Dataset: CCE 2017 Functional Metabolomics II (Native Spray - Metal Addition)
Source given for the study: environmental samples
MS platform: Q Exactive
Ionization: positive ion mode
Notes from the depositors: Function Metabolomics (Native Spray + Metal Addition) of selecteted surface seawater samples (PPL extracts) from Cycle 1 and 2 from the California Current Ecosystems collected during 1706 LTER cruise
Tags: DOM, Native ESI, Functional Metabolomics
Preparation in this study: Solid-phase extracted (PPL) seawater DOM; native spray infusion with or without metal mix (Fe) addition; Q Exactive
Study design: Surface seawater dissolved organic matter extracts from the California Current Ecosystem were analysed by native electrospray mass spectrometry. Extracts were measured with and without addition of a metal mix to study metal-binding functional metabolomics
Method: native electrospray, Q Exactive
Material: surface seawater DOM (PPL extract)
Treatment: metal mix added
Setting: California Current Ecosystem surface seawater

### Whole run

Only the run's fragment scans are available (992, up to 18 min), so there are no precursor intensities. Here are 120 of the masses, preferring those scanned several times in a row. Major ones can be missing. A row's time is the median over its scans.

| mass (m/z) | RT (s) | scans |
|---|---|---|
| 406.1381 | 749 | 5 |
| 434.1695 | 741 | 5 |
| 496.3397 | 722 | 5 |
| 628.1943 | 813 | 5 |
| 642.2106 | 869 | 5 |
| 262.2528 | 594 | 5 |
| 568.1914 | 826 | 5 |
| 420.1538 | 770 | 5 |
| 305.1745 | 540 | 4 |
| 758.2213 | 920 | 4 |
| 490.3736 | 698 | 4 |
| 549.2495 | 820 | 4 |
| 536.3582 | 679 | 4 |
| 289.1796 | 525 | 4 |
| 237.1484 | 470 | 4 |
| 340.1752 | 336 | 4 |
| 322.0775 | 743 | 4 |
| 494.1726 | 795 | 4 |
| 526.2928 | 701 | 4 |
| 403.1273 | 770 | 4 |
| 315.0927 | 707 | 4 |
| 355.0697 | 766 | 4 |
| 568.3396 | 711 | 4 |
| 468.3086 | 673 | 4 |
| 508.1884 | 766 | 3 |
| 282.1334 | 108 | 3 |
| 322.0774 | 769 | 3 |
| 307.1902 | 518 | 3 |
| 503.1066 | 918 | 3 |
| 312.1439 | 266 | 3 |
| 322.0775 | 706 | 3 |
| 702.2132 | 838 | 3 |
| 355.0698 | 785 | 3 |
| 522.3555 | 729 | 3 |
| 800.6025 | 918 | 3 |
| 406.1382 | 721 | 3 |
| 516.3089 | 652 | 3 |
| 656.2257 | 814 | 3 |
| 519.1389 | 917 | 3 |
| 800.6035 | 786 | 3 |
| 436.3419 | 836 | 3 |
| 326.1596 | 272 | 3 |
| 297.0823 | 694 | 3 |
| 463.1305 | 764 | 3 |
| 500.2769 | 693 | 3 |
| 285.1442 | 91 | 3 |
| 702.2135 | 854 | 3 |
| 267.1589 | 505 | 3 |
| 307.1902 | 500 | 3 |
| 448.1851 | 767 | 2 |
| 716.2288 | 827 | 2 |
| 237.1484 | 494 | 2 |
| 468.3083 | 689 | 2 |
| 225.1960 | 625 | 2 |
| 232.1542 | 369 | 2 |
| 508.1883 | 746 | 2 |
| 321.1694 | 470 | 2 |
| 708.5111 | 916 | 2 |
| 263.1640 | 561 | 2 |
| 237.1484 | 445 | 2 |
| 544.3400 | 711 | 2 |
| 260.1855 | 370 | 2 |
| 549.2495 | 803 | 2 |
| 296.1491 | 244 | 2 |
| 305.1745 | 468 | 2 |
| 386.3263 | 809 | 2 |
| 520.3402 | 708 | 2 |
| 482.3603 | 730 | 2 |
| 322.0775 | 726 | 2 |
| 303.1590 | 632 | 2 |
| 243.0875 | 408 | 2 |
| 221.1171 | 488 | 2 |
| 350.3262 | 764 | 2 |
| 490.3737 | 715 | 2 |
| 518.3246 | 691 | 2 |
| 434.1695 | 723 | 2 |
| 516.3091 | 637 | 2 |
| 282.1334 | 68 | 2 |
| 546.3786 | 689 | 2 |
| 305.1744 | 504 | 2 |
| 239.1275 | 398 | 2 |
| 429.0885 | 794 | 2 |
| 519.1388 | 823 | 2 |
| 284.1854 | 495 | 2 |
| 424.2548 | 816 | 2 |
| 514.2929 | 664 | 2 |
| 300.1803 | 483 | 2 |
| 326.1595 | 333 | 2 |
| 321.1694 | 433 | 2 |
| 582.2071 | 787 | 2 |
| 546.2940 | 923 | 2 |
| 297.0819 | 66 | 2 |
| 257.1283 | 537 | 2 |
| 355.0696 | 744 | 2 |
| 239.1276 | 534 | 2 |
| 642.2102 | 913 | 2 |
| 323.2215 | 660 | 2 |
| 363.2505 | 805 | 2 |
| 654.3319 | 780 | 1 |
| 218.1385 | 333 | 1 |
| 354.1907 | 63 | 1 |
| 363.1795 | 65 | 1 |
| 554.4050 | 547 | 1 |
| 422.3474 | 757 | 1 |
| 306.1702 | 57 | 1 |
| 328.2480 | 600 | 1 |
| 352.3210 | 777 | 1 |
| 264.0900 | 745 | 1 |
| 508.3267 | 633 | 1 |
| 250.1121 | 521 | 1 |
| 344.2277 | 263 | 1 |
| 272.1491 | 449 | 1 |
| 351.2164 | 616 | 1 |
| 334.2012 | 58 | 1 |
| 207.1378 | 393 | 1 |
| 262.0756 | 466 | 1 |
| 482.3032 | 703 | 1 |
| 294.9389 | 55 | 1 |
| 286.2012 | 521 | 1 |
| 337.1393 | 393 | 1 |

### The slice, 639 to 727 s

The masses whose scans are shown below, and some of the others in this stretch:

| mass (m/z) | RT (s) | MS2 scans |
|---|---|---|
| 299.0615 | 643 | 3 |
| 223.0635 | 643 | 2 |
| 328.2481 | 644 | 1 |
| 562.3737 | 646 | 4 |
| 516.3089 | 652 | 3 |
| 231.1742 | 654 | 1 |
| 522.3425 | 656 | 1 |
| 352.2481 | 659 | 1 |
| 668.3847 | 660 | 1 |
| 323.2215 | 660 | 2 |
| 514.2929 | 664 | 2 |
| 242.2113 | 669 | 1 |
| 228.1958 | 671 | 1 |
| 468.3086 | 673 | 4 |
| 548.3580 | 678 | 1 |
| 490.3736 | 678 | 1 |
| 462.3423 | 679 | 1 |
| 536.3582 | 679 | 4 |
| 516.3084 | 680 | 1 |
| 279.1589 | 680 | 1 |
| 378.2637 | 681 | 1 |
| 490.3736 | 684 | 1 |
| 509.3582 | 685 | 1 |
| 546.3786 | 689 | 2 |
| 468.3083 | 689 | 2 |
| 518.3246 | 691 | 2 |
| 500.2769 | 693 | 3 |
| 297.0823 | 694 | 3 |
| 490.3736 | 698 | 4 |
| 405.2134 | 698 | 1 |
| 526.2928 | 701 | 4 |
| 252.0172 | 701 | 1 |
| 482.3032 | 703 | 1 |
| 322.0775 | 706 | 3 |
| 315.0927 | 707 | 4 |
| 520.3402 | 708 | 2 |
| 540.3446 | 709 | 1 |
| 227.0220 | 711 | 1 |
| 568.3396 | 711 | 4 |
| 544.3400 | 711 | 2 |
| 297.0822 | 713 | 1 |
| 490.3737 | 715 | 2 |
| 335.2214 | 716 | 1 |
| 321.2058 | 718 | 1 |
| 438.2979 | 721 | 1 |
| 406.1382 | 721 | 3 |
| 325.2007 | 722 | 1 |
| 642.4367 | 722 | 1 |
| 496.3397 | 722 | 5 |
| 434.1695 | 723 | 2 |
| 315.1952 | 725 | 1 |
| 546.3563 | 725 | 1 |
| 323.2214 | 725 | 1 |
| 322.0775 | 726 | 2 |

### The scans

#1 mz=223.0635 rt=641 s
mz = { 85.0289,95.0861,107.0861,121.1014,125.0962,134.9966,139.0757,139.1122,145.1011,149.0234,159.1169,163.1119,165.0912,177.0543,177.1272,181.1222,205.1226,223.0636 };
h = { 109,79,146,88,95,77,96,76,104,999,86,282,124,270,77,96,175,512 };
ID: Small ions: 125.0962 C8H13O+, 107.0861 C8H11+, 95.0861 C7H11+, 85.0289 C4H5O2+.

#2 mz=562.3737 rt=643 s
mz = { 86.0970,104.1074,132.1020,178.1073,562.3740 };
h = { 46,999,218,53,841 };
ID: [M+H]+ of C32H51NO7; a weak lead is LDGCC 22:6, CCC=CCC=CCC=CCC=CCC=CCC=CCCC(=O)OCC(O)COC(OCC[N+](C)(C)C)C(=O)[O-] or something close to it. Estimated probability 0.67. Class: Glycerolipids.
Peaks: 86.0970: C5H12N+; 104.1074: C5H14NO+; 132.1020: C6H14NO2+; 178.1073: C7H16NO4+; 562.3740: C32H52NO7+ (precursor)

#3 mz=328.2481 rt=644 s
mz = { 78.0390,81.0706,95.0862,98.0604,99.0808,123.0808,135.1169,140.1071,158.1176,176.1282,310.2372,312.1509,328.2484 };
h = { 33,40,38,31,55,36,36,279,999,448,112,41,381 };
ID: Level 3: C18H33NO4 | [M+H]+ | CC(C)CC1NC(=O)CCCCCCCC(C)OC(=O)CC1O or isomer.
Peaks: 123.0808: C8H11O+; 135.1169: C10H15+; 140.1071: C8H14NO+; 158.1176: C8H16NO2+; 176.1282: C8H18NO3+; 328.2484: C18H34NO4+ (precursor)

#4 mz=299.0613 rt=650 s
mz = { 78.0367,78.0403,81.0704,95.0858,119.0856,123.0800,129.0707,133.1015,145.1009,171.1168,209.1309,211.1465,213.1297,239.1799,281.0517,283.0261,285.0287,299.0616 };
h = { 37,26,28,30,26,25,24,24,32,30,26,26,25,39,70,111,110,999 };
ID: Best ion formula, uncertain: C11H11F3N2NaO3+.

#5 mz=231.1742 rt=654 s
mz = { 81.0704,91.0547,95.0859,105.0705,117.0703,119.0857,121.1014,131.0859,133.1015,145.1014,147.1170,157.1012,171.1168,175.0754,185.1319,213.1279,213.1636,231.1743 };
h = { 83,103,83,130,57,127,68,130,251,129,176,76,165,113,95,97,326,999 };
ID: Composition C16H23O+; not identified further. Estimated probability 1.00.
Peaks: 81.0704: C6H9+; 91.0547: C7H7+; 95.0859: C7H11+; 105.0705: C8H9+; 117.0703: C9H9+; 119.0857: C9H11+; 121.1014: C9H13+; 131.0859: C10H11+; 133.1015: C10H13+ loss of C6H10O; 145.1014: C11H13+ loss of C5H10O; 147.1170: C11H15+ loss of C5H8O; 157.1012: C12H13+ loss of C4H10O; 171.1168: C13H15+ loss of C3H8O; 213.1636: C16H21+ loss of H2O; 231.1743: C16H23O+ (precursor)

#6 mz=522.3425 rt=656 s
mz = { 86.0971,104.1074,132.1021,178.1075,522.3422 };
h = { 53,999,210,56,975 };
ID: Candidate ion formulas, none certain: C29H48NO7+ 0.87. Assuming C29H48NO7+: peaks explained: 178.1075 C7H16NO4+, 132.1021 C6H14NO2+, 104.1074 C5H14NO+, 86.0971 C5H12N+.

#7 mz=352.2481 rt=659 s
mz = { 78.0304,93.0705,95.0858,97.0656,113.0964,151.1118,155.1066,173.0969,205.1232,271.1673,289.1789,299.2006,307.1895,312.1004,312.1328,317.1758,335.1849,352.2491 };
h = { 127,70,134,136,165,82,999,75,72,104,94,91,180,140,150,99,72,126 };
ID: Composition C20H34NO4+; not identified further. Estimated probability 0.92.
Ranked candidates for C20H30O4 [M+NH4]+: Flexibilide, C=C1C(=O)OC2CC1CCC1(C)OC1CCC(C)=CCCC2(C)O, p=14%; none of these, p=86%
Peaks: 93.0705: C7H9+; 95.0858: C7H11+; 97.0656: C6H9O+; 113.0964: C7H13O+; 151.1118: C10H15O+; 155.1066: C9H15O2+; 173.0969: C12H13O+; 205.1232: C13H17O2+; 299.2006: C20H27O2+ loss of 2 H2O + NH3; 352.2491: C20H34NO4+ (precursor)

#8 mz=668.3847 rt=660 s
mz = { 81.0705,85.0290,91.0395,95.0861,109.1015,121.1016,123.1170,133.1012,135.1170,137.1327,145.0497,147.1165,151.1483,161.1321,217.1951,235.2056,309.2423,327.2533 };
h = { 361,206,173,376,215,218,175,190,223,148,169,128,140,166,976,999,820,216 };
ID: Best ion formula, uncertain: C31H58NO14+.
Peaks: 81.0705: C6H9+; 85.0290: C4H5O2+; 91.0395: C3H7O3+; 95.0861: C7H11+; 109.1015: C8H13+; 121.1016: C9H13+; 123.1170: C9H15+; 133.1012: C10H13+; 135.1170: C10H15+; 137.1327: C10H17+; 145.0497: C6H9O4+; 147.1165: C11H15+; 151.1483: C11H19+; 161.1321: C12H17+; 217.1951: C16H25+; 235.2056: C16H27O+; 327.2533: C19H35O4+

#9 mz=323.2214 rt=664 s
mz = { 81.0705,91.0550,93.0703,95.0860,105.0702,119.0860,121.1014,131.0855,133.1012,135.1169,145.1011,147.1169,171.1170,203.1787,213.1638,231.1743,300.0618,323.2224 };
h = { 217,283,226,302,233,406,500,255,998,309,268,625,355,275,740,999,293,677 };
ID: Composition C19H31O4+; not identified further. Estimated probability 1.00.
Peaks: 81.0705: C6H9+; 91.0550: C7H7+; 93.0703: C7H9+; 95.0860: C7H11+; 105.0702: C8H9+; 119.0860: C9H11+; 121.1014: C9H13+; 131.0855: C10H11+; 133.1012: C10H13+; 135.1169: C10H15+; 145.1011: C11H13+; 147.1169: C11H15+; 171.1170: C13H15+; 213.1638: C16H21+; 231.1743: C16H23O+ loss of C3H8O3; 323.2224: C19H31O4+ (precursor)

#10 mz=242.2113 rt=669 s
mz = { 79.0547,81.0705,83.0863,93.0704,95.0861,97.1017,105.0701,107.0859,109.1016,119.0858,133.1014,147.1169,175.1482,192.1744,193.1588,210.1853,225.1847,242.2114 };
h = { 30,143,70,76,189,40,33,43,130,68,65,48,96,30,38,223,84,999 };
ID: Composition C14H28NO2+; not identified further. Estimated probability 1.00.
Peaks: 79.0547: C6H7+; 81.0705: C6H9+; 83.0863: C6H11+; 93.0704: C7H9+; 95.0861: C7H11+; 97.1017: C7H13+; 105.0701: C8H9+; 107.0859: C8H11+; 109.1016: C8H13+; 119.0858: C9H11+; 133.1014: C10H13+; 147.1169: C11H15+; 175.1482: C13H19+; 192.1744: C13H22N+; 193.1588: C13H21O+; 210.1853: C13H24NO+ loss of CH4O; 225.1847: C14H25O2+ loss of NH3; 242.2114: C14H28NO2+ (precursor)

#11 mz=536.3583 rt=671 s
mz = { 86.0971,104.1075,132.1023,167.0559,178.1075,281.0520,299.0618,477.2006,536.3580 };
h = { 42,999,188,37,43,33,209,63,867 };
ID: Best ion formula, uncertain: C30H50NO7+. Estimated probability 0.70.
Ranked candidates for C30H49NO7 [M+H]+: LDGCC 20:5, CCC=CCC=CCC=CCC=CCC=CCCCC(=O)OCC(O)COC(OCC[N+](C)(C)C)C(=O)[O-], p=27%; none of these, p=73%
Peaks: 86.0971: C5H12N+; 104.1075: C5H14NO+; 132.1023: C6H14NO2+; 178.1075: C7H16NO4+; 536.3580: C30H50NO7+ (precursor)

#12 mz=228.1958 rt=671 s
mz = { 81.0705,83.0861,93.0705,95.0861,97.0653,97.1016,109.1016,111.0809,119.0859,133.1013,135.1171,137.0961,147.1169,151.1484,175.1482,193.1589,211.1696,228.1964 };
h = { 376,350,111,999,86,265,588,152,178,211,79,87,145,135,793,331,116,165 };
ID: Composition C13H26NO2+; not identified further. Estimated probability 1.00. Class: Fatty Acyls.
Peaks: 81.0705: C6H9+; 83.0861: C6H11+; 93.0705: C7H9+; 95.0861: C7H11+; 97.0653: C6H9O+; 97.1016: C7H13+; 109.1016: C8H13+; 111.0809: C7H11O+; 119.0859: C9H11+; 133.1013: C10H13+; 135.1171: C10H15+; 147.1169: C11H15+; 151.1484: C11H19+ loss of C2H7NO2; 175.1482: C13H19+ loss of 2 H2O + NH3; 193.1589: C13H21O+ loss of H2O + NH3; 211.1696: C13H23O2+ loss of NH3; 228.1964: C13H26NO2+ (precursor)

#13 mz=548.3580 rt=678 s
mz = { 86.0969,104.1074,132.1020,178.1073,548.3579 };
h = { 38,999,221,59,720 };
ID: Candidate ion formulas, none certain: C31H50NO7+ 0.82. Assuming C31H50NO7+: assigned ions: 178.1073 C7H16NO4+, 132.1020 C6H14NO2+, 104.1074 C5H14NO+.

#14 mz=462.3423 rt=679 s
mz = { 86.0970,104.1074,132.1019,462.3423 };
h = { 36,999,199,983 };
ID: [M+H]+ of C24H47NO7; a weak lead is LDGCC 14:0, CCCCCCCCCCCCCC(=O)OCC(O)COC(OCC[N+](C)(C)C)C(=O)[O-] or something close to it. Estimated probability 0.63.
Peaks: 104.1074: C5H14NO+; 132.1019: C6H14NO2+; 462.3423: C24H48NO7+ (precursor)

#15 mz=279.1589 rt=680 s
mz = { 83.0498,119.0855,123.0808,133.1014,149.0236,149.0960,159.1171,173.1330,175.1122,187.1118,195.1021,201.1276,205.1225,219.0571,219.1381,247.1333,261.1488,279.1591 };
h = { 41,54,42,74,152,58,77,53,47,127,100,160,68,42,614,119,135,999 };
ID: Composition C16H23O4+; not identified further. Estimated probability 1.00.
Peaks: 83.0498: C5H7O+; 119.0855: C9H11+; 123.0808: C8H11O+; 133.1014: C10H13+; 149.0236: C8H5O3+; 149.0960: C10H13O+; 159.1171: C12H15+; 173.1330: C13H17+; 175.1122: C12H15O+; 187.1118: C13H15O+ loss of C3H8O3; 195.1021: C11H15O3+ loss of C5H8O; 201.1276: C14H17O+ loss of C2H6O3; 205.1225: C13H17O2+ loss of C3H6O2; 219.1381: C14H19O2+ loss of C2H4O2; 247.1333: C15H19O3+ loss of CH4O; 261.1488: C16H21O3+ loss of H2O; 279.1591: C16H23O4+ (precursor)

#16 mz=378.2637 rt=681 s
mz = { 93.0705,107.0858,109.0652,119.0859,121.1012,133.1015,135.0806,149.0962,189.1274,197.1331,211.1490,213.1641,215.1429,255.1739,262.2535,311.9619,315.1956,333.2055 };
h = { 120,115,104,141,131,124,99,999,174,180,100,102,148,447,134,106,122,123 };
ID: Composition C22H36NO4+; not identified further. Estimated probability 0.95.
Peaks: 93.0705: C7H9+; 107.0858: C8H11+; 109.0652: C7H9O+; 119.0859: C9H11+; 121.1012: C9H13+; 133.1015: C10H13+; 135.0806: C9H11O+; 149.0962: C10H13O+; 189.1274: C13H17O+; 197.1331: C15H17+; 213.1641: C16H21+; 215.1429: C15H19O+; 262.2535: C18H32N+; 315.1956: C20H27O3+

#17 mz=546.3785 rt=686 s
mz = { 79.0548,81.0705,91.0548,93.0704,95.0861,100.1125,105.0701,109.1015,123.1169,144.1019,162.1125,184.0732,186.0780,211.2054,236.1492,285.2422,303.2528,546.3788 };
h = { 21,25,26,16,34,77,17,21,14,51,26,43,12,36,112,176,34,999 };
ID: Fragments are those of a lyso-DGTS or lyso-DGTA betaine lipid. Mass fits LDGTS 22:6, C32H51NO6, as [M+H]+. The chain is known only by its carbons and double bonds.
Peaks: 79.0548: C6H7+; 81.0705: C6H9+; 91.0548: C7H7+; 93.0704: C7H9+; 95.0861: C7H11+; 100.1125: C6H14N+; 105.0701: C8H9+; 109.1015: C8H13+; 123.1169: C9H15+; 144.1019: C7H14NO2+; 162.1125: C7H16NO3+; 211.2054: C14H27O+; 236.1492: C10H22NO5+; 546.3788: C32H52NO6+ (precursor)

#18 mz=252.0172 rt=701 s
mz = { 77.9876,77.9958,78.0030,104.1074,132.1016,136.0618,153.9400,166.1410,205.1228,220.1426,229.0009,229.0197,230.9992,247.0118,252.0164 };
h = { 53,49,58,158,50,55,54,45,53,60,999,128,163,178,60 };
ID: No confident match or formula.

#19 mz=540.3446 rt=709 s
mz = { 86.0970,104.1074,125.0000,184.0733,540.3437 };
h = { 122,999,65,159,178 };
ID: Composition C29H51NO6P+; not identified further. Estimated probability 0.96. Class: Glycerophospholipids.
Peaks: 86.0970: C5H12N+; 104.1074: C5H14NO+; 125.0000: C2H6O4P+; 184.0733: C5H15NO4P+; 540.3437: C29H51NO6P+ (precursor)

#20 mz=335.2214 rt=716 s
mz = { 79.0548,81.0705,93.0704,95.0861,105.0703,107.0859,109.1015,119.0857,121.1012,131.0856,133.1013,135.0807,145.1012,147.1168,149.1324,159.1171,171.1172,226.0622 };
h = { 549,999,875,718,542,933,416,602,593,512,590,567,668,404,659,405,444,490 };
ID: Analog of Verrucarol (CC1=CC2OC3CC(O)C(C)(C2(CO)CC1)C31CO1); mass difference +68.0626, +C5H8. Formula C20H30O4, [M+H]+. The scaffold is a hypothesis.
Peaks: 79.0548: C6H7+; 81.0705: C6H9+; 93.0704: C7H9+; 95.0861: C7H11+; 105.0703: C8H9+; 107.0859: C8H11+; 109.1015: C8H13+; 119.0857: C9H11+; 121.1012: C9H13+; 131.0856: C10H11+; 133.1013: C10H13+; 135.0807: C9H11O+; 145.1012: C11H13+; 147.1168: C11H15+; 149.1324: C11H17+; 159.1171: C12H15+; 171.1172: C13H15+

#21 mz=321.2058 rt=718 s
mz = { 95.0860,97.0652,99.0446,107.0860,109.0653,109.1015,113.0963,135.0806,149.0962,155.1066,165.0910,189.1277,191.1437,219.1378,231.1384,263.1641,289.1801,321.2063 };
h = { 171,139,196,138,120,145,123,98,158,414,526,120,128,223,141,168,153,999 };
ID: C19H29O4+; most likely C19H28O4 as [M+H]+. No structure assigned. Estimated probability 0.84.
Peaks: 95.0860: C7H11+; 97.0652: C6H9O+; 99.0446: C5H7O2+; 107.0860: C8H11+; 109.0653: C7H9O+; 109.1015: C8H13+; 113.0963: C7H13O+; 135.0806: C9H11O+; 149.0962: C10H13O+; 155.1066: C9H15O2+; 165.0910: C10H13O2+; 189.1277: C13H17O+; 191.1437: C13H19O+; 219.1378: C14H19O2+; 231.1384: C15H19O2+ loss of C4H10O2; 263.1641: C16H23O3+ loss of C3H6O; 289.1801: C18H25O3+ loss of CH4O; 321.2063: C19H29O4+ (precursor)

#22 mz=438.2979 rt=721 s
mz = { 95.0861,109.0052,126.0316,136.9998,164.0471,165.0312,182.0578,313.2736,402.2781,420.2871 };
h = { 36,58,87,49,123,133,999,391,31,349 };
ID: C21H45NO6P+; most likely C21H44NO6P as [M+H]+. No structure assigned. Estimated probability 0.95.
Peaks: 109.0052: C2H6O3P+; 126.0316: C2H9NO3P+; 136.9998: C3H6O4P+; 164.0471: C5H11NO3P+; 165.0312: C5H10O4P+; 182.0578: C5H13NO4P+

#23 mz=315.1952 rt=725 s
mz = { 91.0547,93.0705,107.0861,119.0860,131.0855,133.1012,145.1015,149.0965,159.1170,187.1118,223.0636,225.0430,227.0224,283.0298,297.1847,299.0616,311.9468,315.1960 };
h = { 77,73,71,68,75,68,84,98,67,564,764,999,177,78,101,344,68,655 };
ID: C20H27O3+; most likely C20H26O3 as [M+H]+. No structure assigned. Some main peaks are unassigned, so the spectrum may be mixed.

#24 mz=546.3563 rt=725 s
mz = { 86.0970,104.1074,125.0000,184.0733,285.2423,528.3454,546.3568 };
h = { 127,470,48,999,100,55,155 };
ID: Lipid: LPC 20:3 (C28H52NO7P, [M+H]+). Double-bond position and branching are not determined.
Peaks: 86.0970: C5H12N+; 104.1074: C5H14NO+; 125.0000: C2H6O4P+; 184.0733: C5H15NO4P+; 528.3454: C28H51NO6P+ loss of H2O; 546.3568: C28H53NO7P+ (precursor)

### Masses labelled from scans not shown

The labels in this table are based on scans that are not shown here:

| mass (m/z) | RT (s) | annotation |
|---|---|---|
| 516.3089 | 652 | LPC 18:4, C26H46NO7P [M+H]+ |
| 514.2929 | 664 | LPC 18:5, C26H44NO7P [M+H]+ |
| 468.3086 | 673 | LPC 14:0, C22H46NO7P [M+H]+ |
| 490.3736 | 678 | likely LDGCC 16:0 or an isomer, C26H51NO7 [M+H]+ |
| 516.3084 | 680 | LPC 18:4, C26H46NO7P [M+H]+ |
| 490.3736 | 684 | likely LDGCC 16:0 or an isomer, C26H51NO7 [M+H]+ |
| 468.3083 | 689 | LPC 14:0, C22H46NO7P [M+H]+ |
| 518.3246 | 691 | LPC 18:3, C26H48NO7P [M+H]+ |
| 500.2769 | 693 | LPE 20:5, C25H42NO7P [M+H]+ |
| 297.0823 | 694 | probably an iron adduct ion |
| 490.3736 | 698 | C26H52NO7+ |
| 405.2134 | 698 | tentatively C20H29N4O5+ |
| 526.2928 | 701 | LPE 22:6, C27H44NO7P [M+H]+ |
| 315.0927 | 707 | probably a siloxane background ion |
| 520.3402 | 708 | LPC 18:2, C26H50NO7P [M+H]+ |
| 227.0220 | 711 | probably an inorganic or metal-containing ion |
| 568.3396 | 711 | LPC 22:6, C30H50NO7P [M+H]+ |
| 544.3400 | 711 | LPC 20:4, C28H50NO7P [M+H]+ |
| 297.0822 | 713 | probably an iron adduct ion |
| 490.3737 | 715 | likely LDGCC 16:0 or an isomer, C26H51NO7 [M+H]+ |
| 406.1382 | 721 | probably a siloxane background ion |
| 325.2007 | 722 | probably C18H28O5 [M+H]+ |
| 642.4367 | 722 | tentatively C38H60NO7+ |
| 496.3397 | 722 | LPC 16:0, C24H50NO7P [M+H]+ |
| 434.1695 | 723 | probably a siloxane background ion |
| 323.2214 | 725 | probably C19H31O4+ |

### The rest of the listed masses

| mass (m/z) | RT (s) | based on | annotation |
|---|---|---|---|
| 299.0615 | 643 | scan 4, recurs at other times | tentatively C11H11F3N2NaO3+ (perhaps background, or a peak's tail) |
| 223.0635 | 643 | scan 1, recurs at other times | not assigned (perhaps background, or a peak's tail) |
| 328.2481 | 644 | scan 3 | tentatively CC(C)CC1NC(=O)CCCCCCCC(C)OC(=O)CC1O or an isomer, C18H33NO4 [M+H]+ |
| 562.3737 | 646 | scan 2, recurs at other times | tentatively LDGCC 22:6 or an isomer, C32H51NO7 [M+H]+ (perhaps background, or a peak's tail) |
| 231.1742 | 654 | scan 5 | C16H23O+ |
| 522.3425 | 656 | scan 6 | not assigned |
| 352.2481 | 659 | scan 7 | C20H34NO4+ |
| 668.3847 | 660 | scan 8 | tentatively C31H58NO14+ |
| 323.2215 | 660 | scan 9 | C19H31O4+ |
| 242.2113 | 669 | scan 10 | C14H28NO2+ |
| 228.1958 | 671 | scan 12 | C13H26NO2+ |
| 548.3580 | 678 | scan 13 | not assigned |
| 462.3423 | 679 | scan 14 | tentatively LDGCC 14:0 or an isomer, C24H47NO7 [M+H]+ |
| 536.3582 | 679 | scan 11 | tentatively C30H50NO7+ |
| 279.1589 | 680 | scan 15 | C16H23O4+ |
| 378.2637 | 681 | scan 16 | C22H36NO4+ |
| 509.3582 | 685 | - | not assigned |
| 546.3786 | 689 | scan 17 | LDGTS 22:6, C32H51NO6 [M+H]+ |
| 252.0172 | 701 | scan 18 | not assigned |
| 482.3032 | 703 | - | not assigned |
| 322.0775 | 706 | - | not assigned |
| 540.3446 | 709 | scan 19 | C29H51NO6P+ |
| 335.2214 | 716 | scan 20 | probably C20H30O4 [M+H]+ |
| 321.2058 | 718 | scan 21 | probably C19H28O4 [M+H]+ |
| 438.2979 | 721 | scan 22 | probably C21H44NO6P [M+H]+ |
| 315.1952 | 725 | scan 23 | probably C20H26O3 [M+H]+ (the spectrum may be mixed) |
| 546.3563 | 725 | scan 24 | LPC 20:3, C28H52NO7P [M+H]+ |
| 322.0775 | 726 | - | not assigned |